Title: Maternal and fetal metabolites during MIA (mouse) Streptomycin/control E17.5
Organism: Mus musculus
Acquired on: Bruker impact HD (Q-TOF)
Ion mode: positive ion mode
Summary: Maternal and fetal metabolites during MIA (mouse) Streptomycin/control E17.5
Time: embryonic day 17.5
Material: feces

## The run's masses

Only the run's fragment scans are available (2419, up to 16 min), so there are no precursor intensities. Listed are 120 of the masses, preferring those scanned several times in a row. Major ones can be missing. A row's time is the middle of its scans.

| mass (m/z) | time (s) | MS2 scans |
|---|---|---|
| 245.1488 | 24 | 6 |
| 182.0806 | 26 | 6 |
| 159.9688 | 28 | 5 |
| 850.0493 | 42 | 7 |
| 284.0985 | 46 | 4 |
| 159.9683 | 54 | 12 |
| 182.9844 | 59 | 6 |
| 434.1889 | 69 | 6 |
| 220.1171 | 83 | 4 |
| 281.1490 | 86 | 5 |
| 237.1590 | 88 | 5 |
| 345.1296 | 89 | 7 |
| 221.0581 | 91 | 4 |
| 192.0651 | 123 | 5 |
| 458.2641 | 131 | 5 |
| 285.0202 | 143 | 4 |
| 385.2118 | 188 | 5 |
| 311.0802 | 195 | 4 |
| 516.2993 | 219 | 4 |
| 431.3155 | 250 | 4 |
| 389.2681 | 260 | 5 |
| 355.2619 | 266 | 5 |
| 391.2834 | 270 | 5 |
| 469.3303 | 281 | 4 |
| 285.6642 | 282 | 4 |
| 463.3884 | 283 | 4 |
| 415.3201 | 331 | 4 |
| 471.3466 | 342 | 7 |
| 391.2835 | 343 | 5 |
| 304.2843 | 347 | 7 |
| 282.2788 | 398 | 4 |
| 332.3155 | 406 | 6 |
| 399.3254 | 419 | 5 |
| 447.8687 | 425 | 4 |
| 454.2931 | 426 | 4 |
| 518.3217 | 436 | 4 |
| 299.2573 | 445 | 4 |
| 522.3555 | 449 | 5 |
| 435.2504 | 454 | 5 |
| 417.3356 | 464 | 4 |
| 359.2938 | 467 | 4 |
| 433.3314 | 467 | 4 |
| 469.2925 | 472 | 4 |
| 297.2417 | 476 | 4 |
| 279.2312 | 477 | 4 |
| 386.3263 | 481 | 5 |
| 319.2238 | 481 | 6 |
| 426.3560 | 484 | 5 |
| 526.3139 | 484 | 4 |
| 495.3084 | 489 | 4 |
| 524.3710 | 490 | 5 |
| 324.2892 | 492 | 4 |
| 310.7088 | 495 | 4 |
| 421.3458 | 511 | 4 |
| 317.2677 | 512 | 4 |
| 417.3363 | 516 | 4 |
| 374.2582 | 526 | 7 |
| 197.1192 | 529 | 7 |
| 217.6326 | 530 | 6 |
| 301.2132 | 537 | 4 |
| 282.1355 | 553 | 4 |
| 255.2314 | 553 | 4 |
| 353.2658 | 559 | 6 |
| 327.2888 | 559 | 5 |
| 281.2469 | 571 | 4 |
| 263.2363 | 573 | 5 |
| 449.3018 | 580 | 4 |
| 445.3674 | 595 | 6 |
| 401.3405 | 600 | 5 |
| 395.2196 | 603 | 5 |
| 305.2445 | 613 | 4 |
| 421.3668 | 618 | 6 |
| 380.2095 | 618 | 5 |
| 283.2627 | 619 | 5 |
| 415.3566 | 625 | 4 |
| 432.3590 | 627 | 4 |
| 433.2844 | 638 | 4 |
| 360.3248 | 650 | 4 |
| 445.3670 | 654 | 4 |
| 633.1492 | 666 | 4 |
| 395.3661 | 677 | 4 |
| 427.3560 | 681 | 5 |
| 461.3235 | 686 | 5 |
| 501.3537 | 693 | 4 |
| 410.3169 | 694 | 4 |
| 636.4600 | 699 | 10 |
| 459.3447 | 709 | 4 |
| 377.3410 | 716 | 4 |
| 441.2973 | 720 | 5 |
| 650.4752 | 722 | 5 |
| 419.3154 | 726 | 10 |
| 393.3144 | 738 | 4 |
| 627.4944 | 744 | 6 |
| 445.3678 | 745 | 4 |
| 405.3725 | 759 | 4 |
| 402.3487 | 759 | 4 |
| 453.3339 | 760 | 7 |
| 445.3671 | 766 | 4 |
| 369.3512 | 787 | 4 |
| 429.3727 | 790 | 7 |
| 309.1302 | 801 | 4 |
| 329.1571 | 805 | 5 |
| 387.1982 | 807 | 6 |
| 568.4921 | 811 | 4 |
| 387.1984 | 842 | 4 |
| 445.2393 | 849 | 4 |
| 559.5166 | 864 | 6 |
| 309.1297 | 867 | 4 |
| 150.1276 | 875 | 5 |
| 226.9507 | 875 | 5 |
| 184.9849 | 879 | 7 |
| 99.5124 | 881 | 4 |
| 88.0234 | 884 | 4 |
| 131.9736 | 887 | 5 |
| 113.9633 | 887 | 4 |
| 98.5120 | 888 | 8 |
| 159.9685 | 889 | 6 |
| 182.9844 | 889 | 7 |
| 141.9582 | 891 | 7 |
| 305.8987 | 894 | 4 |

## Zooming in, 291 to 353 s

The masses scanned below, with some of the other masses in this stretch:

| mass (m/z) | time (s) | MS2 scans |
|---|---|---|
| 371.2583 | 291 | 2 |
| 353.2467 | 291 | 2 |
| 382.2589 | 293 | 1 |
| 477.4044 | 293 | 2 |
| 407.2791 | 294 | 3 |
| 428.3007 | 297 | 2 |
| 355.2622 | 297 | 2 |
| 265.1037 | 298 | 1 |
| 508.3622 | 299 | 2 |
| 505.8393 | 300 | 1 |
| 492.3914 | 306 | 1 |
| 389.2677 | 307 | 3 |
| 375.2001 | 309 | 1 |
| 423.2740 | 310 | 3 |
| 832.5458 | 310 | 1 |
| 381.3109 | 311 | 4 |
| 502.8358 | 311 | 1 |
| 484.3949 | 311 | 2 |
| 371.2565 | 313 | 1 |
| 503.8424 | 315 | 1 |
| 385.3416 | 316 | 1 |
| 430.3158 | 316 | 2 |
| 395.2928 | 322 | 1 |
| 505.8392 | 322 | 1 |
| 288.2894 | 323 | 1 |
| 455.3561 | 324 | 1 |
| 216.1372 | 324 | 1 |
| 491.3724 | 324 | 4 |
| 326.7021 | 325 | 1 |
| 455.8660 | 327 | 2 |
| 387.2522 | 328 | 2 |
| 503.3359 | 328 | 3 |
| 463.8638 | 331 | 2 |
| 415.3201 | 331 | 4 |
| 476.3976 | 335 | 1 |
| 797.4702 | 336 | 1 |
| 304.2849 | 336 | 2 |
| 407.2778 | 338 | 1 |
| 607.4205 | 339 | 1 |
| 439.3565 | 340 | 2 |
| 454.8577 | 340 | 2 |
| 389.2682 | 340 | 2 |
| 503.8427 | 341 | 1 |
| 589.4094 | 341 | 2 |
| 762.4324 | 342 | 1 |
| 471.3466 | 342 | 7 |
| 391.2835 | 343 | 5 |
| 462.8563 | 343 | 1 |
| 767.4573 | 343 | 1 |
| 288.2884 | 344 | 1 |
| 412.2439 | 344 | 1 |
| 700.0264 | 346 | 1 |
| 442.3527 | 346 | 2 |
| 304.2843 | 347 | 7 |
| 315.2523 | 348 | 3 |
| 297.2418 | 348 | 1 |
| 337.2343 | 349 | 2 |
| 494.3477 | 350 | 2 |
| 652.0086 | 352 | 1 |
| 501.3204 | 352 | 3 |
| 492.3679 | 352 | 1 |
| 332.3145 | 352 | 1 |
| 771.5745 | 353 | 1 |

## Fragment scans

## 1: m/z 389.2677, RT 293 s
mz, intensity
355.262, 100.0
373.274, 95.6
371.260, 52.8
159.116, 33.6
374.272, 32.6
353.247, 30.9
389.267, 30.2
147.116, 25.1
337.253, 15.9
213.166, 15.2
Ion formula C24H37O4+; adduct and structure open.

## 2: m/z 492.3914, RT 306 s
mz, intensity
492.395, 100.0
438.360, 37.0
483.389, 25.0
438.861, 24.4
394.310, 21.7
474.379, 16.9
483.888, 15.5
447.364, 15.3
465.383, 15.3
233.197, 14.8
Losses from the precursor: 3 H2O to 438.360.

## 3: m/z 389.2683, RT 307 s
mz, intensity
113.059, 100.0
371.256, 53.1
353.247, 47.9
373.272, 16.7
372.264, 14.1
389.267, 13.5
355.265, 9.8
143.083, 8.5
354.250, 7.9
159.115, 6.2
C24H37O4+; most likely C24H36O4 as [M+H]+. No structure assigned. Class: Steroids and steroid derivatives.
Annotated peaks: 389.267 precursor; 372.264 C24H36O3+•; 371.256 C24H35O3+ (loss of H2O); 353.247 C24H33O2+ (loss of 2 H2O); 113.059 C6H9O2+
Possible structures (probability): 3,12-Diketocholanic acid, CC(CCC(=O)O)C1CCC2C3CCC4CC(=O)CCC4(C)C3CC(=O)C12C as [M+H]+ 10%; CC(CCC(=O)O)C1CCC2C3C(O)C(O)C4CC(O)CCC4(C)C3CC(O)C12C as [M+H-2H2O]+ 7%; 3,11-Dioxo-5beta-cholan-24-oic Acid, CC(CCC(=O)O)C1CCC2C3CCC4CC(=O)CCC4(C)C3C(=O)CC12C as [M+H]+ 4%; none of these 79%

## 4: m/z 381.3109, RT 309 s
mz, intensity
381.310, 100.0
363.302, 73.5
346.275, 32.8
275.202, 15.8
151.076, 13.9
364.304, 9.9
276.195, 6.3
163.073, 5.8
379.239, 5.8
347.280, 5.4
Tentative composition C22H41N2O3+. A better scan would help confirm this.

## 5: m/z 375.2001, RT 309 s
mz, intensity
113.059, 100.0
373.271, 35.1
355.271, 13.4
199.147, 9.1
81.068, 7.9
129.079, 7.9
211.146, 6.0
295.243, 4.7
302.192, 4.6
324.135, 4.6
Tentative composition C18H31O8+. Another ion of the same compound would help confirm this.
Annotated peaks: 199.147 C15H19+; 113.059 C6H9O2+

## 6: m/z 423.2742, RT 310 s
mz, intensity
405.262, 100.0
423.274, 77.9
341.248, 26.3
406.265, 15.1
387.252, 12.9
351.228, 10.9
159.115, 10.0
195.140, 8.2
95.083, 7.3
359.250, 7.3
Tentative composition C24H39O6+.
Annotated peaks: 423.274 precursor; 405.262 C24H37O5+ (loss of H2O); 387.252 C24H35O4+ (loss of 2 H2O); 159.115 C12H15+

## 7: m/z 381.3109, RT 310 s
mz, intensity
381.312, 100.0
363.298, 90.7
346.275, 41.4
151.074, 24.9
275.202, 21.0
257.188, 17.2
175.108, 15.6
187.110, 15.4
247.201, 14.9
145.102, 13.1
Tentative composition C22H41N2O3+.

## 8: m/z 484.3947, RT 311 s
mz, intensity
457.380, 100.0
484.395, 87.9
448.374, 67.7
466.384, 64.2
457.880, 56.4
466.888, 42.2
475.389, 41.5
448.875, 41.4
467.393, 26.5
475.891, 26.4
Losses from the precursor: H2O to 466.384, 2 H2O to 448.374.

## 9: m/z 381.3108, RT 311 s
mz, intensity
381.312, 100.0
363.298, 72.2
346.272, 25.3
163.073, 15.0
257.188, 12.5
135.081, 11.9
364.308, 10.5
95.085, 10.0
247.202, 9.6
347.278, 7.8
Tentative composition C22H41N2O3+.
Annotated peaks: 381.312 precursor; 364.308 C22H40N2O2+•; 363.298 C22H39N2O2+ (loss of H2O); 346.272 C22H36NO2+ (loss of H2O + NH3); 95.085 C7H11+

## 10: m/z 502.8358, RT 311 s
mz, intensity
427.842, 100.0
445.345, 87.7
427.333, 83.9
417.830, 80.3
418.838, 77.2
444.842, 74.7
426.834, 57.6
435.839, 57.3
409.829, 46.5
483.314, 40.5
Unknown.

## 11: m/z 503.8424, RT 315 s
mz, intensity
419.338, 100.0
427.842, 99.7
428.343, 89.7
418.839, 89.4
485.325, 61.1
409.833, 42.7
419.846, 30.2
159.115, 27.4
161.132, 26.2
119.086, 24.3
Small ions: 161.132 C12H17+.

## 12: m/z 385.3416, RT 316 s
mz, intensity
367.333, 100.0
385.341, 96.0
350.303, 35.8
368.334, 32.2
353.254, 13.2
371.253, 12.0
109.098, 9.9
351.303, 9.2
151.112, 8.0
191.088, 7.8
Tentative composition C22H45N2O3+.

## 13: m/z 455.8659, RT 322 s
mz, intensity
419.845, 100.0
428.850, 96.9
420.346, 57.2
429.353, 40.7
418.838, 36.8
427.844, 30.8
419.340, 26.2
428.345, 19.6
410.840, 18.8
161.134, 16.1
Losses from the precursor: 2 H2O to 419.845.

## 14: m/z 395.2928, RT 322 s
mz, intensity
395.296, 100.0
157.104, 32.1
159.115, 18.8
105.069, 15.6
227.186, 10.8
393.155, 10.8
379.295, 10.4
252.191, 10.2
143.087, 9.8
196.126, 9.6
Not annotated.

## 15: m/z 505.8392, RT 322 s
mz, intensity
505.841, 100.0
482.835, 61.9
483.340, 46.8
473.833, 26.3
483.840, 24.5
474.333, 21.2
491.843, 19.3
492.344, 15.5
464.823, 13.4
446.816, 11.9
Unknown.

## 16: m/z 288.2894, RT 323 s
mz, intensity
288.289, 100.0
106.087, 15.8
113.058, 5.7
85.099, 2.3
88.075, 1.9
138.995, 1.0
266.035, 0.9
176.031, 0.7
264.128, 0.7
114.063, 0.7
Ion formula C17H38NO2+; adduct and structure open.
Annotated peaks: 288.289 precursor; 106.087 C4H12NO2+ (loss of C13H26); 88.075 C4H10NO+

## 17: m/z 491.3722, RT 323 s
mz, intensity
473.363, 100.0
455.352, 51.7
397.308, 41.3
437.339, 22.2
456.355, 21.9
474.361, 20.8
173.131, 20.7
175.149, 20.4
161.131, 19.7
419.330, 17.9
C30H51O5+; most likely C30H50O5 as [M+H]+. No structure assigned.
Annotated peaks: 473.363 C30H49O4+ (loss of H2O); 455.352 C30H47O3+ (loss of 2 H2O); 437.339 C30H45O2+ (loss of 3 H2O); 419.330 C30H43O+; 397.308 C27H41O2+

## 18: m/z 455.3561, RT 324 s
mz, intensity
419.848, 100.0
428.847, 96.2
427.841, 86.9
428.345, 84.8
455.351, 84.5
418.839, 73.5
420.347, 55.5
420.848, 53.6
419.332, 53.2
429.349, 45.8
Losses from the precursor: HCN to 428.345.

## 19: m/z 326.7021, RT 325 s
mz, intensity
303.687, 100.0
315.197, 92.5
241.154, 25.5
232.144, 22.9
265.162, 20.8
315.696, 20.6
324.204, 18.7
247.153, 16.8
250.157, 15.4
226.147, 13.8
Unknown.

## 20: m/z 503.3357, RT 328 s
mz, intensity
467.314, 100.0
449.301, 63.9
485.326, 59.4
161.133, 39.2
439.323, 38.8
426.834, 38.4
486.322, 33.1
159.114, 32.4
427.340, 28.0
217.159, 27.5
Ion formula C30H47O6+; adduct and structure open.

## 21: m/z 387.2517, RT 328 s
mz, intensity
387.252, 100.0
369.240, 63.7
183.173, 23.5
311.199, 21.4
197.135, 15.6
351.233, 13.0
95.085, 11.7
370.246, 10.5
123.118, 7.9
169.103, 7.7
C24H35O4+; most likely C24H34O4 as [M+H]+. No structure assigned.

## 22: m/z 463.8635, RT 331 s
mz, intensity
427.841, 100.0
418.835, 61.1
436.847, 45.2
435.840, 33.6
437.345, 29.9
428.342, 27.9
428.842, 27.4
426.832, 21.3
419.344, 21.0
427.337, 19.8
Losses from the precursor: 2 H2O to 427.841.

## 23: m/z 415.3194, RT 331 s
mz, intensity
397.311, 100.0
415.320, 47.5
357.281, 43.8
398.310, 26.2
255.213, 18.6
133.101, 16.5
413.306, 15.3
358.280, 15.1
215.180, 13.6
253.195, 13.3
Ion formula C27H43O3+; adduct and structure open.

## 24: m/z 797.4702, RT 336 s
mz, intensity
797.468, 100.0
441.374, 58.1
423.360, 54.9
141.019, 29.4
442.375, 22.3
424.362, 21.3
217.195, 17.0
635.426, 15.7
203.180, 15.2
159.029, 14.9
Tentative composition C42H69O14+. Another ion of the same compound would help confirm this.

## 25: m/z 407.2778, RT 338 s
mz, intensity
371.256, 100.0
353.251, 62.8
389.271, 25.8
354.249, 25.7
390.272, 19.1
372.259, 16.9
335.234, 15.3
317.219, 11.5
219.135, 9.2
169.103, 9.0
C24H39O5+; most likely C24H38O5 as [M+H]+. No structure assigned.

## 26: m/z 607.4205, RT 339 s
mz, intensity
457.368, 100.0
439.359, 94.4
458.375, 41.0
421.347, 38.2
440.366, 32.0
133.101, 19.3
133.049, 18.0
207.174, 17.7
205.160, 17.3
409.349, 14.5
Tentative composition C35H59O8+. Another ion of the same compound would help confirm this.

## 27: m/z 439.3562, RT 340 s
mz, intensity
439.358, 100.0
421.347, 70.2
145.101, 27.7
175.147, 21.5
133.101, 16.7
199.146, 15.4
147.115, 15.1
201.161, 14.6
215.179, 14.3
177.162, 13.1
Ion formula C30H47O2+; adduct and structure open.

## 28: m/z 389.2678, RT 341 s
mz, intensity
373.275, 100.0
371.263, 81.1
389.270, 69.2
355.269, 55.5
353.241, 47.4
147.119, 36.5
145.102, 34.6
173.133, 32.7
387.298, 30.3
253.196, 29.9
Tentative composition C24H37O4+.

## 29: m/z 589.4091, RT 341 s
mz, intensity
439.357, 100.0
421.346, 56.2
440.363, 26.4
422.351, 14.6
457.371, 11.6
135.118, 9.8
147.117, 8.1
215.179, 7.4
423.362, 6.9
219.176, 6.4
C35H57O7+; most likely C35H56O7 as [M+H]+. No structure assigned.
Annotated peaks: 439.357 C30H47O2+ (loss of C5H10O5); 423.362 C30H47O+ (loss of C5H10O6); 421.346 C30H45O+ (loss of C5H12O6); 215.179 C16H23+; 147.117 C11H15+

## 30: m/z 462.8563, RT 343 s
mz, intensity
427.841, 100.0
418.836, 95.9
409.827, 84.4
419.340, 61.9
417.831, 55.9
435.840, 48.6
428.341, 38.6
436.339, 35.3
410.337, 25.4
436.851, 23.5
Unassigned.

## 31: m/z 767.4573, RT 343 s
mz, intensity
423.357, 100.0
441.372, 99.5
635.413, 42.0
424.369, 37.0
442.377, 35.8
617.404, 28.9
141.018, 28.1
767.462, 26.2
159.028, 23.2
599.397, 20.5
Tentative composition C41H67O13+.
Annotated peaks: 767.462 precursor; 635.413 C36H59O9+ (loss of C5H8O4); 617.404 C36H57O8+ (loss of C5H10O5); 599.397 C29H59O12+ (loss of C12H8O); 441.372 C30H49O2+; 424.369 C30H48O+•; 159.028 C6H7O5+; 141.018 C6H5O4+

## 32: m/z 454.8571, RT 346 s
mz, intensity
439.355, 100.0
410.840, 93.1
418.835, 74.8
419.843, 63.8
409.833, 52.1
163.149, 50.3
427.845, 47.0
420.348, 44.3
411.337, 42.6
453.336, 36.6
Losses from the precursor: HCN to 427.845, 2 H2O to 418.835.

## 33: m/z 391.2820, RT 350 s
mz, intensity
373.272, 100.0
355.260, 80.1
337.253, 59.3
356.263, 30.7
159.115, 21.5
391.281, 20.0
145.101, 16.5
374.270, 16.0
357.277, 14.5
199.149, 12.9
Tentative composition C24H39O4+. A better scan would help confirm this.

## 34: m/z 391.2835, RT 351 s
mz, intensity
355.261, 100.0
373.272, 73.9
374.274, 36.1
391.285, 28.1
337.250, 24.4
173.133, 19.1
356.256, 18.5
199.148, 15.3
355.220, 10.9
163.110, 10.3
Ion formula C24H39O4+; adduct and structure open. Class: Steroids and steroid derivatives.
Annotated peaks: 391.285 precursor; 373.272 C24H37O3+ (loss of H2O); 355.261 C24H35O2+ (loss of 2 H2O); 199.148 C15H19+ (loss of C9H20O4)
Possible structures (probability): 3a,7k-chenodeoxy-cholic-acid, CC(CCC(=O)O)C1CCC2C3C(=O)CC4CC(O)CCC4(C)C3CCC12C as [M+H]+ 22%; Muricholic acid, CC(CCC(=O)O)C1CCC2C3C(O)C(O)C4CC(O)CCC4(C)C3CCC12C as [M+H-H2O]+ 3%; CC(CCC(=O)O)C1CCC2C3CC(=O)C4CC(O)CCC4(C)C3CCC12C as [M+H]+ 3%; none of these 72%

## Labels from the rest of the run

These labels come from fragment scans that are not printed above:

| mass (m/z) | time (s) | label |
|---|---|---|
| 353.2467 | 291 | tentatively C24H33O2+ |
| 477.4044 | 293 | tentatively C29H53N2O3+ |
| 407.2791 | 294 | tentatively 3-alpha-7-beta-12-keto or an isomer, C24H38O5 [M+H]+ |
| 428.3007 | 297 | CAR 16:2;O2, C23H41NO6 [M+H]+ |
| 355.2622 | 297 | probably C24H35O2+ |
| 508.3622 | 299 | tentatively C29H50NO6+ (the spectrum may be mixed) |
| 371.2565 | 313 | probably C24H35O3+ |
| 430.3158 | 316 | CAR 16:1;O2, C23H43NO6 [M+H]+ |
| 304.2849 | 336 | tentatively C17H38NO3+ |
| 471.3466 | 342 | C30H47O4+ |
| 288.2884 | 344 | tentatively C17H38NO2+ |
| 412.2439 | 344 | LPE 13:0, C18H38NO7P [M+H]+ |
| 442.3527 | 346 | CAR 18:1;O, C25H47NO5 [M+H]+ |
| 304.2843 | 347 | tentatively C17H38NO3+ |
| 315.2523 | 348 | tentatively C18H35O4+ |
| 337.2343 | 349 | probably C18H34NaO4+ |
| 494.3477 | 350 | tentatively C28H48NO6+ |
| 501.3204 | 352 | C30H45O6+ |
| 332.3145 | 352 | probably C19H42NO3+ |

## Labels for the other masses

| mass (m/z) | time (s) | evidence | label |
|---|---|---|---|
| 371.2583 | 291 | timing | probably [M+H-2H2O]+ of the molecule that gives 407.2791 (tentatively 3-alpha-7-beta-12-keto or an isomer) |
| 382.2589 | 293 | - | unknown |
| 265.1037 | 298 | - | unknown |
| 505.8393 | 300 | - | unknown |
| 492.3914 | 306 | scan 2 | unknown |
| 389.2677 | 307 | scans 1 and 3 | probably C24H36O4 [M+H]+ |
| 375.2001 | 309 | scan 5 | tentatively C18H31O8+ |
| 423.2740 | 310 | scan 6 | tentatively C24H39O6+ |
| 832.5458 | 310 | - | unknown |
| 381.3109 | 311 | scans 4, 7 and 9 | tentatively C22H41N2O3+ |
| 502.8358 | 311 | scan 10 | unknown |
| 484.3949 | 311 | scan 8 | unknown |
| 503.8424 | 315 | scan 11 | unknown |
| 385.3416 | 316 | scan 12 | tentatively C22H45N2O3+ |
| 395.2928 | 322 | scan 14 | unknown |
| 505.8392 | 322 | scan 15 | unknown |
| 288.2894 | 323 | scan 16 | C17H38NO2+ |
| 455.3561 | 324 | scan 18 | unknown |
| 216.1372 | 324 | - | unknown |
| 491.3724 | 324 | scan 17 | probably C30H50O5 [M+H]+ |
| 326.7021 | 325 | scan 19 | unknown |
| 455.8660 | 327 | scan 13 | unknown |
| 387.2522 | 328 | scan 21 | probably C24H34O4 [M+H]+ |
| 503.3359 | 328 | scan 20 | probably C30H47O6+ |
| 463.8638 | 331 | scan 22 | unknown |
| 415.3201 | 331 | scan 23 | probably C27H43O3+ |
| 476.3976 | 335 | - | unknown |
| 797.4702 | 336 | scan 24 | tentatively C42H69O14+ |
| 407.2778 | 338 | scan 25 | probably C24H38O5 [M+H]+ |
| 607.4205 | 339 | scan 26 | tentatively C35H59O8+ |
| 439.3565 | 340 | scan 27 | probably C30H47O2+ |
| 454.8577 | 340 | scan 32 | unknown |
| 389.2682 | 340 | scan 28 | tentatively C24H37O4+ |
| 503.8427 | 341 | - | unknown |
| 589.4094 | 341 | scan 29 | probably C35H56O7 [M+H]+ |
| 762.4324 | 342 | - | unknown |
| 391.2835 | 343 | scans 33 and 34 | tentatively C24H39O4+ |
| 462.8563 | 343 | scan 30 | unknown |
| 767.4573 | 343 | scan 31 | tentatively C41H67O13+ |
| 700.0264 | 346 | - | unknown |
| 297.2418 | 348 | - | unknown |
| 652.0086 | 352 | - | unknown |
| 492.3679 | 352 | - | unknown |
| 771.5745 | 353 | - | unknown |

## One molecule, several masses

- At 294 s, 2 masses probably come from one molecule, tentatively 3-alpha-7-beta-12-keto or an isomer (C24H38O5): 407.2791 [M+H]+ and 371.2583 [M+H-2H2O]+.